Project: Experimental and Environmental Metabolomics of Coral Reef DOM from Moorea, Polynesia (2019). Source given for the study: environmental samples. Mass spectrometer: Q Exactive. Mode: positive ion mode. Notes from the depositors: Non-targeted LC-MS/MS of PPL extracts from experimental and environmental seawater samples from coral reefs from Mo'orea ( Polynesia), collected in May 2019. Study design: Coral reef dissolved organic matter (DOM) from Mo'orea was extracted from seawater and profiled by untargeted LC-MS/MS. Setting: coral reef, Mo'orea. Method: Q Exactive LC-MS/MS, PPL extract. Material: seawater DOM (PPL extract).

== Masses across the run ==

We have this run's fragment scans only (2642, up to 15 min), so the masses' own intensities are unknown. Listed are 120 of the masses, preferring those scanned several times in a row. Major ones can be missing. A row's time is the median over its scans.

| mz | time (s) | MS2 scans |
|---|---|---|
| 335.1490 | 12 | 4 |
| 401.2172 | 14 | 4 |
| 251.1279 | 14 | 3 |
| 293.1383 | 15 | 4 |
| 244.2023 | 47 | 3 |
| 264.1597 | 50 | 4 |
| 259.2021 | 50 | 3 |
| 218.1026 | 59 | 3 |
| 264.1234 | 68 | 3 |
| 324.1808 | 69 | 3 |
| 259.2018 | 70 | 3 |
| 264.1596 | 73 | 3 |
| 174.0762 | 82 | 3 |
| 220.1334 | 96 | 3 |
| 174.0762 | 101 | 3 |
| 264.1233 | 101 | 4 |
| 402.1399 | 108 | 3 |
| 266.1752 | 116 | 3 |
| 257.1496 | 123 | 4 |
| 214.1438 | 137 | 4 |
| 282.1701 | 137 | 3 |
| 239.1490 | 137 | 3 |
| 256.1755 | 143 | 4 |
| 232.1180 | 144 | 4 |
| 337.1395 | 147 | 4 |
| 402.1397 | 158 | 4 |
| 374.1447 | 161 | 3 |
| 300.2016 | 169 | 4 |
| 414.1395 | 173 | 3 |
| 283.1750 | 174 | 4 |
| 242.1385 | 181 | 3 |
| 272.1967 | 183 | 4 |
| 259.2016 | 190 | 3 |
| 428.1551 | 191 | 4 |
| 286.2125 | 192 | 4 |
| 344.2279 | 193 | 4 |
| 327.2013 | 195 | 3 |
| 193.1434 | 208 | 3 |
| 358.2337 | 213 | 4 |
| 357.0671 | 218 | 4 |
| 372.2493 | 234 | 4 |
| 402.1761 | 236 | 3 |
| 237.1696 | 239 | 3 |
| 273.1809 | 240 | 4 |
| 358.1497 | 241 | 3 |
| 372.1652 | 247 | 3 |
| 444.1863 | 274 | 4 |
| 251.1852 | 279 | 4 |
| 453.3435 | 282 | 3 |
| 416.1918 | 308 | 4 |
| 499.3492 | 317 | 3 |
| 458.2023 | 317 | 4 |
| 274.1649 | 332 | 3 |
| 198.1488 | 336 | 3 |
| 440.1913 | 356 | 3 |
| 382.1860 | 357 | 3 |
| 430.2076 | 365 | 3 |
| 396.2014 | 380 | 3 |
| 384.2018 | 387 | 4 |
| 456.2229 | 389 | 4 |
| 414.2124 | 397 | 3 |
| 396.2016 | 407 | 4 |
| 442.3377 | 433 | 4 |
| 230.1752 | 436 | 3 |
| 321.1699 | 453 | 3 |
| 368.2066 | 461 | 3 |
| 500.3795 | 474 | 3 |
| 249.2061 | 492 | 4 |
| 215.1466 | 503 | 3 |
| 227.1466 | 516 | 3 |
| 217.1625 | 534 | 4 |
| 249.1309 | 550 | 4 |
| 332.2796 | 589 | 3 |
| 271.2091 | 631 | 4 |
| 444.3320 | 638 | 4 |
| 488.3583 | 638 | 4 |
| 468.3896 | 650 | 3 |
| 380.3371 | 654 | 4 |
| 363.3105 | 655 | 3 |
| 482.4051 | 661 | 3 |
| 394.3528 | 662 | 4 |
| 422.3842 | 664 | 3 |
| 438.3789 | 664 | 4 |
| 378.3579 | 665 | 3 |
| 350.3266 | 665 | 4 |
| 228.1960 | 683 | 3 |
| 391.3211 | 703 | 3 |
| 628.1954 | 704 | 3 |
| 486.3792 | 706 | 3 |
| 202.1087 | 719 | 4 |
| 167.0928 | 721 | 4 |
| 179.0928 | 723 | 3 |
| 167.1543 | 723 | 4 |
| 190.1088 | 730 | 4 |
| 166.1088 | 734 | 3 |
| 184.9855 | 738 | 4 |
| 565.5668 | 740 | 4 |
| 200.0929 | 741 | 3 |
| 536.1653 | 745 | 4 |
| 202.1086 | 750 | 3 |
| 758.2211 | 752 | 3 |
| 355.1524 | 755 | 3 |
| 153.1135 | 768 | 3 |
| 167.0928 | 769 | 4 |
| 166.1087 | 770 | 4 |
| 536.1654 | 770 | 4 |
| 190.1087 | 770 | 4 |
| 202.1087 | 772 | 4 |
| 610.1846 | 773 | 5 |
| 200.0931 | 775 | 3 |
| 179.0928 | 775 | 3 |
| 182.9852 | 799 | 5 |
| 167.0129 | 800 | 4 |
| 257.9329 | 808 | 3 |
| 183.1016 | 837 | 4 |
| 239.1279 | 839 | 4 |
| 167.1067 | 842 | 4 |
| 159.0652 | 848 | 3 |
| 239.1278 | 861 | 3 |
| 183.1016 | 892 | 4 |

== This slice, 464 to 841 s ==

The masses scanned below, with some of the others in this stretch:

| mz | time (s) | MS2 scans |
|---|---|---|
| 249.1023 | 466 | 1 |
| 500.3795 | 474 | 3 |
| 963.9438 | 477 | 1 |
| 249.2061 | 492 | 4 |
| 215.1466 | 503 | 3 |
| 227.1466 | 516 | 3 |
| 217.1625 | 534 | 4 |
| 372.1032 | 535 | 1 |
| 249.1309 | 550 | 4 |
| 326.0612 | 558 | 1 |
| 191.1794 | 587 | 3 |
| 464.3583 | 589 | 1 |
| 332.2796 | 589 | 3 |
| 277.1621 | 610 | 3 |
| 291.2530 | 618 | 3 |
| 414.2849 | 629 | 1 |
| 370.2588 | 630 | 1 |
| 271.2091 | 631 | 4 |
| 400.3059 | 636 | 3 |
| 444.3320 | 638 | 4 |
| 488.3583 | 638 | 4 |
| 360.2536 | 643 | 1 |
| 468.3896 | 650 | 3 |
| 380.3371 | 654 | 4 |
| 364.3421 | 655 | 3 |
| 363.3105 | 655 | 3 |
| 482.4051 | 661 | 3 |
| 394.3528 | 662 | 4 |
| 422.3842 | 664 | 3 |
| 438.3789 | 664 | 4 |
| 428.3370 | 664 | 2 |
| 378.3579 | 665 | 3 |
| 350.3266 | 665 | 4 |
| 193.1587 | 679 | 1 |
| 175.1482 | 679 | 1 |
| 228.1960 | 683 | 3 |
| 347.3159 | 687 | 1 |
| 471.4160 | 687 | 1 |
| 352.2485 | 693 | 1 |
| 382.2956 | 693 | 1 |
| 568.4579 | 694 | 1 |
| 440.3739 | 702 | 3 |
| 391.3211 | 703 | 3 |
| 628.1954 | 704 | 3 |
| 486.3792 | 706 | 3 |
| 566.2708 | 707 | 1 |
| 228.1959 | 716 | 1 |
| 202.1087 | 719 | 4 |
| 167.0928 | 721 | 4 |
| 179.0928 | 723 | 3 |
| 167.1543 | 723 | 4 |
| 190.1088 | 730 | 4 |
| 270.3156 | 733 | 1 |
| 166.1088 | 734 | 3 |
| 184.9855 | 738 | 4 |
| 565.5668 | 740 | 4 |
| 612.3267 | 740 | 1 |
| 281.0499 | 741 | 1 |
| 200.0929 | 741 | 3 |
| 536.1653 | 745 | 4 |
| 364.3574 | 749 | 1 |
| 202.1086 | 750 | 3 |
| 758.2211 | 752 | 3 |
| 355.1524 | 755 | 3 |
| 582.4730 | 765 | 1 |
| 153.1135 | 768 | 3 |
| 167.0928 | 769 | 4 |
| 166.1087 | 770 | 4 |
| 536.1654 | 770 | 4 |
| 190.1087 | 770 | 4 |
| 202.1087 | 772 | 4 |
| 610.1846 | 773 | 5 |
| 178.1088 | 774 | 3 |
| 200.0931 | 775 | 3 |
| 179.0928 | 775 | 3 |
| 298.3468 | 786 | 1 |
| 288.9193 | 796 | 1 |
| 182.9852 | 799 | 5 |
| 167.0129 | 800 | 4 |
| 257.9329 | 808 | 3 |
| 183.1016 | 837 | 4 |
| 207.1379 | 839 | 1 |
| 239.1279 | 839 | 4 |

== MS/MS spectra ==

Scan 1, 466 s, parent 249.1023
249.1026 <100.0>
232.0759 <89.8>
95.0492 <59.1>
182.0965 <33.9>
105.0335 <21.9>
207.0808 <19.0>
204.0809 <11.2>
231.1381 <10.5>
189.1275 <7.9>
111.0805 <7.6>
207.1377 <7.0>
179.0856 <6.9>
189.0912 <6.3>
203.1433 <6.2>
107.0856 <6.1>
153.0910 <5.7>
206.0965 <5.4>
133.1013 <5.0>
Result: Tentatively 2-cyano-3,3-diphenylprop-2-enamide, N#CC(C(N)=O)=C(c1ccccc1)c1ccccc1 or a related isomer (C16H12N2O, [M+H]+). Estimated probability 0.51.
Structure candidates for C16H12N2O [M+H]+, most likely first:
2-cyano-3,3-diphenylprop-2-enamide, N#CC(C(N)=O)=C(c1ccccc1)c1ccccc1 (27%)
other (73%)
Assigned peaks:
249.1026 C16H13N2O+ (precursor)
232.0759 C16H10NO+ loss of NH3
207.0808 C15H11O+ loss of CH2N2
206.0965 C15H12N+ loss of HNCO
204.0809 C15H10N+ loss of CH3NO
182.0965 C13H12N+ loss of C3HNO
179.0856 C14H11+ loss of C2H2N2O
105.0335 C7H5O+
95.0492 C6H7O+

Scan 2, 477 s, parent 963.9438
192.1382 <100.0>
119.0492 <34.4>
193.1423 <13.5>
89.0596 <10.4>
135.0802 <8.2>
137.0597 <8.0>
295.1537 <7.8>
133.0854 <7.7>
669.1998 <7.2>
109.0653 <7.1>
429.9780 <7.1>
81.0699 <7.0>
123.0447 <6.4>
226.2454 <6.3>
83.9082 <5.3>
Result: Fragments with one fitting formula: 135.0802 C9H11O+, 123.0447 C7H7O2+, 109.0653 C7H9O+, 89.0596 C4H9O2+, 81.0699 C6H9+.

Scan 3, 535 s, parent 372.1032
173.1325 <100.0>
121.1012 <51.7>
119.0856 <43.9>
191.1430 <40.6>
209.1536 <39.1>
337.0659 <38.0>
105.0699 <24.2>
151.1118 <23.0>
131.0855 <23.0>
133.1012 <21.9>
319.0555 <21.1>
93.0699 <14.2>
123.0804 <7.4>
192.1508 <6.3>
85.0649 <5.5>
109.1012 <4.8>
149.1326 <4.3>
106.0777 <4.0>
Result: Candidate ion formulas, none certain: C17H23ClNO4S+, score 0.12. Neutral losses: H2O + NH3 to 337.0659. Fragments with one fitting formula: 151.1118 C10H15O+, 133.1012 C10H13+, 131.0855 C10H11+, 123.0804 C8H11O+, 121.1012 C9H13+, 119.0856 C9H11+, 105.0699 C8H9+, 93.0699 C7H9+, 85.0649 C5H9O+.

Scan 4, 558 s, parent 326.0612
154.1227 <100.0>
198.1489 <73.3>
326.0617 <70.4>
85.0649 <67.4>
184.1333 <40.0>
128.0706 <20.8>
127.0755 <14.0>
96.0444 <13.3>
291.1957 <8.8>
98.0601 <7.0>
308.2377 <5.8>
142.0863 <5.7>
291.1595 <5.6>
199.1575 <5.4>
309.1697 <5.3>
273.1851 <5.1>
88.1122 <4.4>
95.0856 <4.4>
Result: Fragments with one fitting formula: 128.0706 C6H10NO2+, 98.0601 C5H8NO+, 96.0444 C5H6NO+, 85.0649 C5H9O+.

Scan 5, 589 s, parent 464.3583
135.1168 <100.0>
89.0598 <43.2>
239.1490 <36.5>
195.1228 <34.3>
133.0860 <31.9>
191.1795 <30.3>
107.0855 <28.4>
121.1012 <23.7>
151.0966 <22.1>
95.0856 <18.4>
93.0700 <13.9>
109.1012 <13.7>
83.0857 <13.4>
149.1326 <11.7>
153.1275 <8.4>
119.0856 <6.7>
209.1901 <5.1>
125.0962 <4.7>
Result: Ion C24H50NO7+, likely [M+NH4]+ of C24H46O7; structure open. A better scan would help confirm this. Estimated probability 0.80.
Assigned peaks:
239.1490 C10H23O6+
209.1901 C14H25O+
195.1228 C8H19O5+
191.1795 C14H23+
153.1275 C10H17O+
151.0966 C6H15O4+
149.1326 C11H17+
135.1168 C10H15+
125.0962 C8H13O+
121.1012 C9H13+
119.0856 C9H11+
109.1012 C8H13+
107.0855 C8H11+
95.0856 C7H11+
93.0700 C7H9+
83.0857 C6H11+

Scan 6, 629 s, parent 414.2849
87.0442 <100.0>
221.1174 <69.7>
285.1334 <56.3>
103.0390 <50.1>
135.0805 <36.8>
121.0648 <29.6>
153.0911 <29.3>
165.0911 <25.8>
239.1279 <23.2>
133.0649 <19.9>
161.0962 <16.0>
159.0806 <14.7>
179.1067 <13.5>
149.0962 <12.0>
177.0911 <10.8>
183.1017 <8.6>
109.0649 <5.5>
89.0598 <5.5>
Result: Ion C22H40NO6+, likely [M+NH4]+ of C22H36O6; structure open. Estimated probability 0.87.
Structure candidates for C22H36O6 [M+NH4]+, most likely first:
CC(C)(C)CC(C)(C)c1ccc(OCCOCCOCCOCC(=O)O)cc1 (in silico) (11%)
2-[2-[2-[2-(4-octylphenoxy)ethoxy]ethoxy]ethoxy]acetic acid, CCCCCCCCc1ccc(OCCOCCOCCOCC(=O)O)cc1 (8%)
CCCCCC(C)(C)c1ccc(OCCOCCOCCOCC(=O)O)cc1 (5%)
other (76%)
Assigned peaks:
285.1334 C14H21O6+
239.1279 C13H19O4+
221.1174 C13H17O3+
183.1017 C10H15O3+
179.1067 C11H15O2+
177.0911 C11H13O2+
165.0911 C10H13O2+
161.0962 C11H13O+
159.0806 C11H11O+
153.0911 C9H13O2+
149.0962 C10H13O+
135.0805 C9H11O+
133.0649 C9H9O+
121.0648 C8H9O+
109.0649 C7H9O+
103.0390 C4H7O3+
87.0442 C4H7O2+

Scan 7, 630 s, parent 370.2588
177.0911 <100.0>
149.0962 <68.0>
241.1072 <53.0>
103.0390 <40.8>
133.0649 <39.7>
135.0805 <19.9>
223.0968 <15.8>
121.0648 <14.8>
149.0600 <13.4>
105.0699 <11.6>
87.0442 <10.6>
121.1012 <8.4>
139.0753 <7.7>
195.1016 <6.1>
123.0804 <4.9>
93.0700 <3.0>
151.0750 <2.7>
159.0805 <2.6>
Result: Ion C20H36NO5+, likely [M+NH4]+ of C20H32O5; structure open. Estimated probability 0.85.
Structure candidates for C20H32O5 [M+NH4]+, most likely first:
CC(C)(C)CC(C)(C)c1ccc(OCCOCCOCC(=O)O)cc1 (in silico) (13%)
CCCCCC(C)(C)c1ccc(OCCOCCOCC(=O)O)cc1 (10%)
2-[2-[2-(4-octylphenoxy)ethoxy]ethoxy]acetic acid, CCCCCCCCc1ccc(OCCOCCOCC(=O)O)cc1 (3%)
other (74%)
Assigned peaks:
241.1072 C12H17O5+
195.1016 C11H15O3+
177.0911 C11H13O2+
149.0962 C10H13O+
149.0600 C9H9O2+
139.0753 C8H11O2+
135.0805 C9H11O+
133.0649 C9H9O+
123.0804 C8H11O+
121.1012 C9H13+
121.0648 C8H9O+
105.0699 C8H9+
103.0390 C4H7O3+
87.0442 C4H7O2+

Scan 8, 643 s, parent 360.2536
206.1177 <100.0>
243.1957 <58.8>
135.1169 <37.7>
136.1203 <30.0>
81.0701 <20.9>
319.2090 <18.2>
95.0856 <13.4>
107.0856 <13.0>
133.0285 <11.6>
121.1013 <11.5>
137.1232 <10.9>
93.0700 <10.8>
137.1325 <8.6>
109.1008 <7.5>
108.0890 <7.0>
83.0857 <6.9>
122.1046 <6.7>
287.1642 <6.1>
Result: Candidate ion formulas, none certain: C22H34NO3+, score 0.58. Top candidate: [M+H]+ of C22H33NO3. Assuming C22H34NO3+: assigned ions: 287.1642 C18H23O3+, 243.1957 C14H27O3+, 206.1177 C12H16NO2+, 137.1325 C10H17+, 135.1169 C10H15+, 133.0285 C8H5O2+, 121.1013 C9H13+, 109.1008 C8H13+, 107.0856 C8H11+, 95.0856 C7H11+, 93.0700 C7H9+, 83.0857 C6H11+, 81.0701 C6H9+.

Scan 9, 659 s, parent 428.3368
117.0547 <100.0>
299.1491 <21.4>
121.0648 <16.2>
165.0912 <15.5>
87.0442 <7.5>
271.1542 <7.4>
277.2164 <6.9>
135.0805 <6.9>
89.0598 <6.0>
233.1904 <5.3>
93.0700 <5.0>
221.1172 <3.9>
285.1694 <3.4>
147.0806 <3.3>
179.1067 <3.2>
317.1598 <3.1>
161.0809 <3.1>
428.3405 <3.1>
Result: Ion C24H46NO5+, likely [M+NH4]+ of C24H42O5; structure open. A better scan would help confirm this. Estimated probability 0.87.
Assigned peaks:
428.3405 C24H46NO5+ (precursor)
271.1542 C14H23O5+
233.1904 C16H25O+
165.0912 C10H13O2+
135.0805 C9H11O+
121.0648 C8H9O+
117.0547 C5H9O3+
93.0700 C7H9+
87.0442 C4H7O2+

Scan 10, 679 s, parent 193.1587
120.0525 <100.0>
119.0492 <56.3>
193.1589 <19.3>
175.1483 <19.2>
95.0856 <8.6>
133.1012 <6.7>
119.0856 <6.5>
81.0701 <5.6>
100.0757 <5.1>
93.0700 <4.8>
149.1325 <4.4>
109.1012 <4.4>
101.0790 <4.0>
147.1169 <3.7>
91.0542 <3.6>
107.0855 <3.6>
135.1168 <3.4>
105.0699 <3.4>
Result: The ion is C13H21O+. Possibly formed in the source.

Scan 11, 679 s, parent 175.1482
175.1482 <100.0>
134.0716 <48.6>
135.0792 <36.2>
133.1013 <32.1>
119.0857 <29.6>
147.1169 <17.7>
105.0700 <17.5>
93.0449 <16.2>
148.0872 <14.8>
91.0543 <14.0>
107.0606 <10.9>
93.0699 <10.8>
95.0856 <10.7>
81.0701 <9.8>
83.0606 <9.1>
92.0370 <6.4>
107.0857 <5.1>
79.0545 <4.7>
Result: The ion is C13H19+. Another ion of the same compound would help confirm this. Estimated probability 0.98.
Assigned peaks:
175.1482 C13H19+ (precursor)
147.1169 C11H15+ loss of C2H4
133.1013 C10H13+ loss of C3H6
119.0857 C9H11+ loss of C4H8
107.0857 C8H11+ loss of C5H8
105.0700 C8H9+ loss of C5H10
95.0856 C7H11+ loss of C6H8
93.0699 C7H9+ loss of C6H10
91.0543 C7H7+ loss of C6H12
81.0701 C6H9+ loss of C7H10
79.0545 C6H7+ loss of C7H12

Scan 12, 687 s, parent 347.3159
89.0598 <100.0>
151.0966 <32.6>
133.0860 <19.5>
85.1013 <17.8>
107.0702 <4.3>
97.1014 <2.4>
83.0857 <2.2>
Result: The ion is C20H43O4+. Estimated probability 1.00.
Assigned peaks:
151.0966 C6H15O4+
107.0702 C4H11O3+
85.1013 C6H13+

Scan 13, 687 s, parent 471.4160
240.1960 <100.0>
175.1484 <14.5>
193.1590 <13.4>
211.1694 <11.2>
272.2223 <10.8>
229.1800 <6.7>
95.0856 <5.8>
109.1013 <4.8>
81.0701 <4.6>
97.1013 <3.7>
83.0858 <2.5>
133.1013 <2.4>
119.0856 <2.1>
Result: Candidate ion formulas, none certain: C27H55N2O4+, score 0.72. Top candidate: [M+H]+ of C27H54N2O4. Assuming C27H55N2O4+: assigned product ions: 272.2223 C15H30NO3+, 240.1960 C14H26NO2+, 229.1800 C13H25O3+, 211.1694 C13H23O2+, 193.1590 C13H21O+, 175.1484 C13H19+, 109.1013 C8H13+, 95.0856 C7H11+, 81.0701 C6H9+.

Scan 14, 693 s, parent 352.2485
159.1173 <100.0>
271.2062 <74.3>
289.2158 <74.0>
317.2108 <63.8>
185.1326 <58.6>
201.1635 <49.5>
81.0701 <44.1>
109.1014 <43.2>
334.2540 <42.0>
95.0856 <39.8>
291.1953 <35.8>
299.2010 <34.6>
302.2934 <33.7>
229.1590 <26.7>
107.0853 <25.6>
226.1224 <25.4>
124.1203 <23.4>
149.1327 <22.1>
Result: Ion C20H34NO4+, likely [M+NH4]+ of C20H30O4; structure open. Estimated probability 0.93.
Assigned peaks:
317.2108 C20H29O3+ loss of H2O + NH3
299.2010 C20H27O2+ loss of 2 H2O + NH3
291.1953 C18H27O3+ loss of C2H7NO
289.2158 C19H29O2+ loss of CH5NO2
271.2062 C19H27O+
201.1635 C15H21+
185.1326 C14H17+
159.1173 C12H15+
149.1327 C11H17+
109.1014 C8H13+
107.0853 C8H11+
95.0856 C7H11+
81.0701 C6H9+

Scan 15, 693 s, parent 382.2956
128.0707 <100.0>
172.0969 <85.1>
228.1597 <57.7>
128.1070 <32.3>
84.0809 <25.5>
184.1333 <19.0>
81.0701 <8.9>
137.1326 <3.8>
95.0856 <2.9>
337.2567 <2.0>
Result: Tentative composition C22H40NO4+. Estimated probability 0.85.
Assigned peaks:
228.1597 C12H22NO3+
184.1333 C10H18NO2+
172.0969 C8H14NO3+
128.1070 C7H14NO+
128.0707 C6H10NO2+
84.0809 C5H10N+
81.0701 C6H9+

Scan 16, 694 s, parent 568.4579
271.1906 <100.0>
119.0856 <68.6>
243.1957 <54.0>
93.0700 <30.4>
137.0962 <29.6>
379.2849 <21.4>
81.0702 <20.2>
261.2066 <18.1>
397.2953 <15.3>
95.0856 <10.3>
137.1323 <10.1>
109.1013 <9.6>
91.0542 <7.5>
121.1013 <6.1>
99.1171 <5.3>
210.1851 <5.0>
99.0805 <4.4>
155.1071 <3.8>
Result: Tentative composition C33H62NO6+. Estimated probability 0.84.
Assigned peaks:
397.2953 C23H41O5+
379.2849 C23H39O4+
271.1906 C15H27O4+
261.2066 C14H29O4+
243.1957 C14H27O3+
210.1851 C13H24NO+
137.1323 C10H17+
137.0962 C9H13O+
121.1013 C9H13+
119.0856 C9H11+
109.1013 C8H13+
99.1171 C7H15+
99.0805 C6H11O+
95.0856 C7H11+
93.0700 C7H9+
91.0542 C7H7+
81.0702 C6H9+

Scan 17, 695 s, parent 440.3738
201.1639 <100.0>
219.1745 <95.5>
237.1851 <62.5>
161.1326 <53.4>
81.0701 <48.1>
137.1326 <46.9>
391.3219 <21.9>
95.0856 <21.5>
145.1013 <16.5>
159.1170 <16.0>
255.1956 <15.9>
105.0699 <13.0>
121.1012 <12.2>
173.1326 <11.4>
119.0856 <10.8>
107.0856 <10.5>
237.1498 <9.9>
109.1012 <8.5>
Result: Ion C26H50NO4+, likely [M+NH4]+ of C26H46O4; structure open. Estimated probability 0.88.
Assigned peaks:
391.3219 C25H43O3+
255.1956 C15H27O3+
237.1851 C15H25O2+
219.1745 C15H23O+
201.1639 C15H21+
173.1326 C13H17+
161.1326 C12H17+
159.1170 C12H15+
145.1013 C11H13+
137.1326 C10H17+
121.1012 C9H13+
119.0856 C9H11+
109.1012 C8H13+
107.0856 C8H11+
105.0699 C8H9+
95.0856 C7H11+
81.0701 C6H9+

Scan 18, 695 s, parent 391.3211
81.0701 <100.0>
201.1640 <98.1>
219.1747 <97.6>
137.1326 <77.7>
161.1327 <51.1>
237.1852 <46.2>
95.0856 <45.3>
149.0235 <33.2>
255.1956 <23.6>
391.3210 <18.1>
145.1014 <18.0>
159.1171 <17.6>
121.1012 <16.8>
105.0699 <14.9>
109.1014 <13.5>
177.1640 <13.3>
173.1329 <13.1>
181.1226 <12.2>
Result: The ion is C25H43O3+. Estimated probability 0.97.
Assigned peaks:
391.3210 C25H43O3+ (precursor)
255.1956 C15H27O3+
237.1852 C15H25O2+
219.1747 C15H23O+
201.1640 C15H21+
181.1226 C11H17O2+
177.1640 C13H21+
173.1329 C13H17+
161.1327 C12H17+
159.1171 C12H15+
145.1014 C11H13+
137.1326 C10H17+
121.1012 C9H13+
109.1014 C8H13+
105.0699 C8H9+
95.0856 C7H11+
81.0701 C6H9+

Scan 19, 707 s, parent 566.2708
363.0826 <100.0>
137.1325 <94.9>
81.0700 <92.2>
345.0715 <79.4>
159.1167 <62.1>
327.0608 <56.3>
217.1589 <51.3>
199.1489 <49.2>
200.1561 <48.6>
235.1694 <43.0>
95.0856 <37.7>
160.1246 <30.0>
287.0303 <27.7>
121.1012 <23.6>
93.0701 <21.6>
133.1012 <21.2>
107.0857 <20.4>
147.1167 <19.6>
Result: Candidate ion formulas, none certain: C27H40N3O10+, score 0.41. Fragments with one fitting formula: 159.1167 C12H15+, 147.1167 C11H15+, 137.1325 C10H17+, 133.1012 C10H13+, 121.1012 C9H13+, 107.0857 C8H11+, 95.0856 C7H11+, 93.0701 C7H9+, 81.0700 C6H9+.

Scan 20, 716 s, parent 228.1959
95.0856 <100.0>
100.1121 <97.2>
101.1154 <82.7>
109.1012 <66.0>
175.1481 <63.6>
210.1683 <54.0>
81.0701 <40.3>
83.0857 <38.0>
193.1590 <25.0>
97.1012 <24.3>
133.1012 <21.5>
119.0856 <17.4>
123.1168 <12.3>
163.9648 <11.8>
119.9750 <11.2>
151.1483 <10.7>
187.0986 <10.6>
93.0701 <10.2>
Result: Ion C13H26NO2+, likely [M+H]+ of C13H25NO2; structure open. Estimated probability 0.88.
Assigned peaks:
193.1590 C13H21O+ loss of H2O + NH3
175.1481 C13H19+ loss of 2 H2O + NH3
151.1483 C11H19+ loss of C2H7NO2
133.1012 C10H13+
123.1168 C9H15+
119.0856 C9H11+
109.1012 C8H13+
100.1121 C6H14N+
97.1012 C7H13+
95.0856 C7H11+
93.0701 C7H9+
83.0857 C6H11+
81.0701 C6H9+

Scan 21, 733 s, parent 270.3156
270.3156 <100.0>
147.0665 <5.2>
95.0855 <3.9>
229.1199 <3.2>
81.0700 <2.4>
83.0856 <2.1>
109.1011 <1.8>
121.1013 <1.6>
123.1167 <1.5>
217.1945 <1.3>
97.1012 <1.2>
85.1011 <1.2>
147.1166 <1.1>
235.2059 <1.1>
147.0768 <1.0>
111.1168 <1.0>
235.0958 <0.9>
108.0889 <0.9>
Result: The ion is C18H40N+.

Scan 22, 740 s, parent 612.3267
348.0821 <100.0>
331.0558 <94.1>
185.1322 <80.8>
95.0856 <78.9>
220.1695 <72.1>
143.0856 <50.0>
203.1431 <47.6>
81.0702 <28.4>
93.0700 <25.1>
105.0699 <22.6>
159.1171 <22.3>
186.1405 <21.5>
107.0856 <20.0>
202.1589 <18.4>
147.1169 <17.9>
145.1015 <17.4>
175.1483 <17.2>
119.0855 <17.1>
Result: Fragments with one fitting formula: 159.1171 C12H15+, 147.1169 C11H15+, 145.1015 C11H13+, 143.0856 C11H11+, 119.0855 C9H11+, 107.0856 C8H11+, 105.0699 C8H9+, 95.0856 C7H11+, 93.0700 C7H9+, 81.0702 C6H9+.

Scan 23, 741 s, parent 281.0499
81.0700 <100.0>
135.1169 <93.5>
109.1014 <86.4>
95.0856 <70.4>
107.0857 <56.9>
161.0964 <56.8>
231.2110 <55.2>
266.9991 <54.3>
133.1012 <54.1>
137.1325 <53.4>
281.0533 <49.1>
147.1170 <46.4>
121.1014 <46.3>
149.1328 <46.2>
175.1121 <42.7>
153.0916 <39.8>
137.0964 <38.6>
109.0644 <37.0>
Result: Fragments with one fitting formula: 107.0857 C8H11+, 81.0700 C6H9+.

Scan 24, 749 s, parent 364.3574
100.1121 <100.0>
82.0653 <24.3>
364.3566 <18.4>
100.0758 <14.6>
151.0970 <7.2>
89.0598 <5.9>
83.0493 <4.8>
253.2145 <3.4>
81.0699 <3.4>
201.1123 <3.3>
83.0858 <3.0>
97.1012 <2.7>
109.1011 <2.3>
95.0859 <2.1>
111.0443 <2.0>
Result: Ion C24H46NO+, likely [M+H]+ of C24H45NO; structure open. Estimated probability 0.71.
Assigned peaks:
364.3566 C24H46NO+ (precursor)
100.1121 C6H14N+
100.0758 C5H10NO+
83.0493 C5H7O+
82.0653 C5H8N+

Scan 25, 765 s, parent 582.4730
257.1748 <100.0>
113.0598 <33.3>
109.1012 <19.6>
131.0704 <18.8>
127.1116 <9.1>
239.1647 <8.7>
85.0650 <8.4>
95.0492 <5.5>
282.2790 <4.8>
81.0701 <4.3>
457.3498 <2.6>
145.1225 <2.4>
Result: Candidate ion formulas, none certain: C34H64NO6+, score 0.89. Top candidate: [M+NH4]+ of C34H60O6. Assuming C34H64NO6+: fragments: 282.2790 C18H36NO+, 257.1748 C14H25O4+, 239.1647 C14H23O3+, 131.0704 C6H11O3+, 127.1116 C8H15O+, 113.0598 C6H9O2+, 109.1012 C8H13+, 95.0492 C6H7O+, 85.0650 C5H9O+, 81.0701 C6H9+.

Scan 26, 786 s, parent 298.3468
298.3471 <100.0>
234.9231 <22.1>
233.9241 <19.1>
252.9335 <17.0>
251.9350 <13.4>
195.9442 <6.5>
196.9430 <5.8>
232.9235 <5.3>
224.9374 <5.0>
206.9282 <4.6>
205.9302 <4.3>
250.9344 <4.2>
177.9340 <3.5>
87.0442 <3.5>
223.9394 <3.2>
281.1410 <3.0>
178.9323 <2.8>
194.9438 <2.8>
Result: Reads as inorganic or metal-containing ion. Estimated probability 0.80.

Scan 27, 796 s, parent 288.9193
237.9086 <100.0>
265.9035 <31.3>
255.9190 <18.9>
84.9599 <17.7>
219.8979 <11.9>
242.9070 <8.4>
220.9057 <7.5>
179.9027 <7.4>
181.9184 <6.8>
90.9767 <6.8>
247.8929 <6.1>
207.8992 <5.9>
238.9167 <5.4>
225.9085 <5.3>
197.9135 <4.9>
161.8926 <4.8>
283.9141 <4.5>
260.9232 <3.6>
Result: Reads as inorganic or metal-containing ion. Estimated probability 0.80.

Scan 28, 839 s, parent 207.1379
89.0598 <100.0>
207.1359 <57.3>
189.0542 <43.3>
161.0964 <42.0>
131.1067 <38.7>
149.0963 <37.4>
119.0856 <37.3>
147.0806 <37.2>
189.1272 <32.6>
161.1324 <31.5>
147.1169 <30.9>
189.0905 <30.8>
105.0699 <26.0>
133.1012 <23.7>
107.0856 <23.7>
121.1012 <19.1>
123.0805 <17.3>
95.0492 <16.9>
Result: Neutral losses: H2O to 189.1272, CH2O2 to 161.1324, C2H6O to 161.0964, C2H4O2 to 147.1169. Fragments with one fitting formula: 161.1324 C12H17+, 149.0963 C10H13O+, 147.1169 C11H15+, 133.1012 C10H13+, 123.0805 C8H11O+, 121.1012 C9H13+, 119.0856 C9H11+, 107.0856 C8H11+, 105.0699 C8H9+, 95.0492 C6H7O+, 89.0598 C4H9O2+. Often a marker: 89.0598 (polyethylene glycol unit); isomers are possible.

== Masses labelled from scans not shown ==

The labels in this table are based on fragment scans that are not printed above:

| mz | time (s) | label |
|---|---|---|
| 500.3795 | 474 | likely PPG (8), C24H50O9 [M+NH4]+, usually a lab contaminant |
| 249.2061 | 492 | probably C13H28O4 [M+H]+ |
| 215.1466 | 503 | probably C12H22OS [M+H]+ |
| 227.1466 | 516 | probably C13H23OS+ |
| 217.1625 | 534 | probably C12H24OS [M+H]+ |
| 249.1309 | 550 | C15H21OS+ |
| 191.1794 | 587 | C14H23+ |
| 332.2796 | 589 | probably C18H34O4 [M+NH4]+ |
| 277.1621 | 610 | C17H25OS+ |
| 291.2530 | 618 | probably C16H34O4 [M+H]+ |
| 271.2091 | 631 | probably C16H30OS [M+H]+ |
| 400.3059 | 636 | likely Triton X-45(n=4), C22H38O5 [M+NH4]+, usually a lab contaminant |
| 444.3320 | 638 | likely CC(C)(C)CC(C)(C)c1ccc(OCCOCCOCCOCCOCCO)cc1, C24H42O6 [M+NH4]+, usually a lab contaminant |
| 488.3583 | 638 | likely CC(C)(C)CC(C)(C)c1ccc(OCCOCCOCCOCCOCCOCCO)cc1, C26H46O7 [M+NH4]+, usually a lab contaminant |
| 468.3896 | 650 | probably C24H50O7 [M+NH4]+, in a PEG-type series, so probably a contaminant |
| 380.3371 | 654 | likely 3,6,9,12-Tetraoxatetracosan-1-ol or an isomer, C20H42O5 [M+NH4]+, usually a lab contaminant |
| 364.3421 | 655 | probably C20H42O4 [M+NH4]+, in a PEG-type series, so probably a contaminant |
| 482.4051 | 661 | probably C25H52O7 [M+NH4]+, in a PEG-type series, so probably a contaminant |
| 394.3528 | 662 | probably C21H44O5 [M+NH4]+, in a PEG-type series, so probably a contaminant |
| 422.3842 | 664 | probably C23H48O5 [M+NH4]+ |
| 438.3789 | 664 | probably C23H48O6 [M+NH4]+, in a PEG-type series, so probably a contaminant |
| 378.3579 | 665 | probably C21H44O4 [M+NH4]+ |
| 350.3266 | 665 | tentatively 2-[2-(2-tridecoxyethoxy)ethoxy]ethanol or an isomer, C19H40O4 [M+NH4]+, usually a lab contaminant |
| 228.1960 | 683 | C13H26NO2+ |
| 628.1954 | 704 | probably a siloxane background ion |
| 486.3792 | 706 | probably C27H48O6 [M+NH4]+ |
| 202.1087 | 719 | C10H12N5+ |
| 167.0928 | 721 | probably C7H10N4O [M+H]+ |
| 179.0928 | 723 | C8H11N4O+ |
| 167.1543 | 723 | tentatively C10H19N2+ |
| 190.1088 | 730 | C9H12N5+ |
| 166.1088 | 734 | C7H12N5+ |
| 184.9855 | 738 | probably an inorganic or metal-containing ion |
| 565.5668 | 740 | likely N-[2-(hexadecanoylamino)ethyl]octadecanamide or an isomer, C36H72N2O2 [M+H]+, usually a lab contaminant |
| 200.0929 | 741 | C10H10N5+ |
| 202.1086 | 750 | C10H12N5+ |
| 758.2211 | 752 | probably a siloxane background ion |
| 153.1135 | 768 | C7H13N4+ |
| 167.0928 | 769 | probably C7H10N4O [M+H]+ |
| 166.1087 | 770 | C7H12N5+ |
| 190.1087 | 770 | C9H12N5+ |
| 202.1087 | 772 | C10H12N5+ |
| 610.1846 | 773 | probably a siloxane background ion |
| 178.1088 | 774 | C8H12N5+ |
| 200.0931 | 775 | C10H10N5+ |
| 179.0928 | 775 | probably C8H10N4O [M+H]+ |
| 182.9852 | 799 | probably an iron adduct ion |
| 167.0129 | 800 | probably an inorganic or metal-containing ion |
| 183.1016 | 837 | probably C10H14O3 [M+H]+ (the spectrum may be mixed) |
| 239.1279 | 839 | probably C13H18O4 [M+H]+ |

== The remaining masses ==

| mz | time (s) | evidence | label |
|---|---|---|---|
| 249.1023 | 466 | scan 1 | tentatively 2-cyano-3,3-diphenylprop-2-enamide or an isomer, C16H12N2O [M+H]+ |
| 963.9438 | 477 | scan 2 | unknown |
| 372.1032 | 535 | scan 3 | unknown |
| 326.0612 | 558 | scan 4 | unknown |
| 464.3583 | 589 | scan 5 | probably C24H46O7 [M+NH4]+ |
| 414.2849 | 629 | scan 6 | probably C22H36O6 [M+NH4]+, in a PEG-type series, so probably a contaminant |
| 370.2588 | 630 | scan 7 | probably C20H32O5 [M+NH4]+, in a PEG-type series, so probably a contaminant |
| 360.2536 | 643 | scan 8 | unknown |
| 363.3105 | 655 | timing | probably [M+H]+ of the molecule that gives 380.3371 (likely 3,6,9,12-Tetraoxatetracosan-1-ol or an isomer), usually a lab contaminant |
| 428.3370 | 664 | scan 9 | probably C24H42O5 [M+NH4]+, in a PEG-type series, so probably a contaminant |
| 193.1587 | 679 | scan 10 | probably C13H21O+ |
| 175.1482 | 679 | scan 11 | probably C13H19+ |
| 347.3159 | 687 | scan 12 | C20H43O4+ |
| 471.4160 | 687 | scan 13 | unknown |
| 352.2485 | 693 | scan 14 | probably C20H30O4 [M+NH4]+ |
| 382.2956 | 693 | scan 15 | tentatively C22H40NO4+ |
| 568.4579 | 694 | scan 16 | tentatively C33H62NO6+ |
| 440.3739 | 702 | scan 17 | probably C26H46O4 [M+NH4]+ |
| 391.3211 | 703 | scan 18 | C25H43O3+ |
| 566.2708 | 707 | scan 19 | unknown |
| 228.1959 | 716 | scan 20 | probably C13H25NO2 [M+H]+ |
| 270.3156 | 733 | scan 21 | probably C18H40N+ |
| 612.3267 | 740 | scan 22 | unknown |
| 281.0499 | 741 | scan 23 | unknown |
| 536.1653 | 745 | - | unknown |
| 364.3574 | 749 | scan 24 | probably C24H45NO [M+H]+ |
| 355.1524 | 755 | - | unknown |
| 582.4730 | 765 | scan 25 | unknown |
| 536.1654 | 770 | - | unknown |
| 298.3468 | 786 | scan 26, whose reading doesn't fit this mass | unknown |
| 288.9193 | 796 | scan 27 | probably an inorganic or metal-containing ion |
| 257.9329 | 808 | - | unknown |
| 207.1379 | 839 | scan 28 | unknown |

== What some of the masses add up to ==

- At 654 s, 2 masses probably come from one molecule, likely 3,6,9,12-Tetraoxatetracosan-1-ol or an isomer (C20H42O5), usually a lab contaminant: 380.3371 [M+NH4]+ and 363.3105 [M+H]+.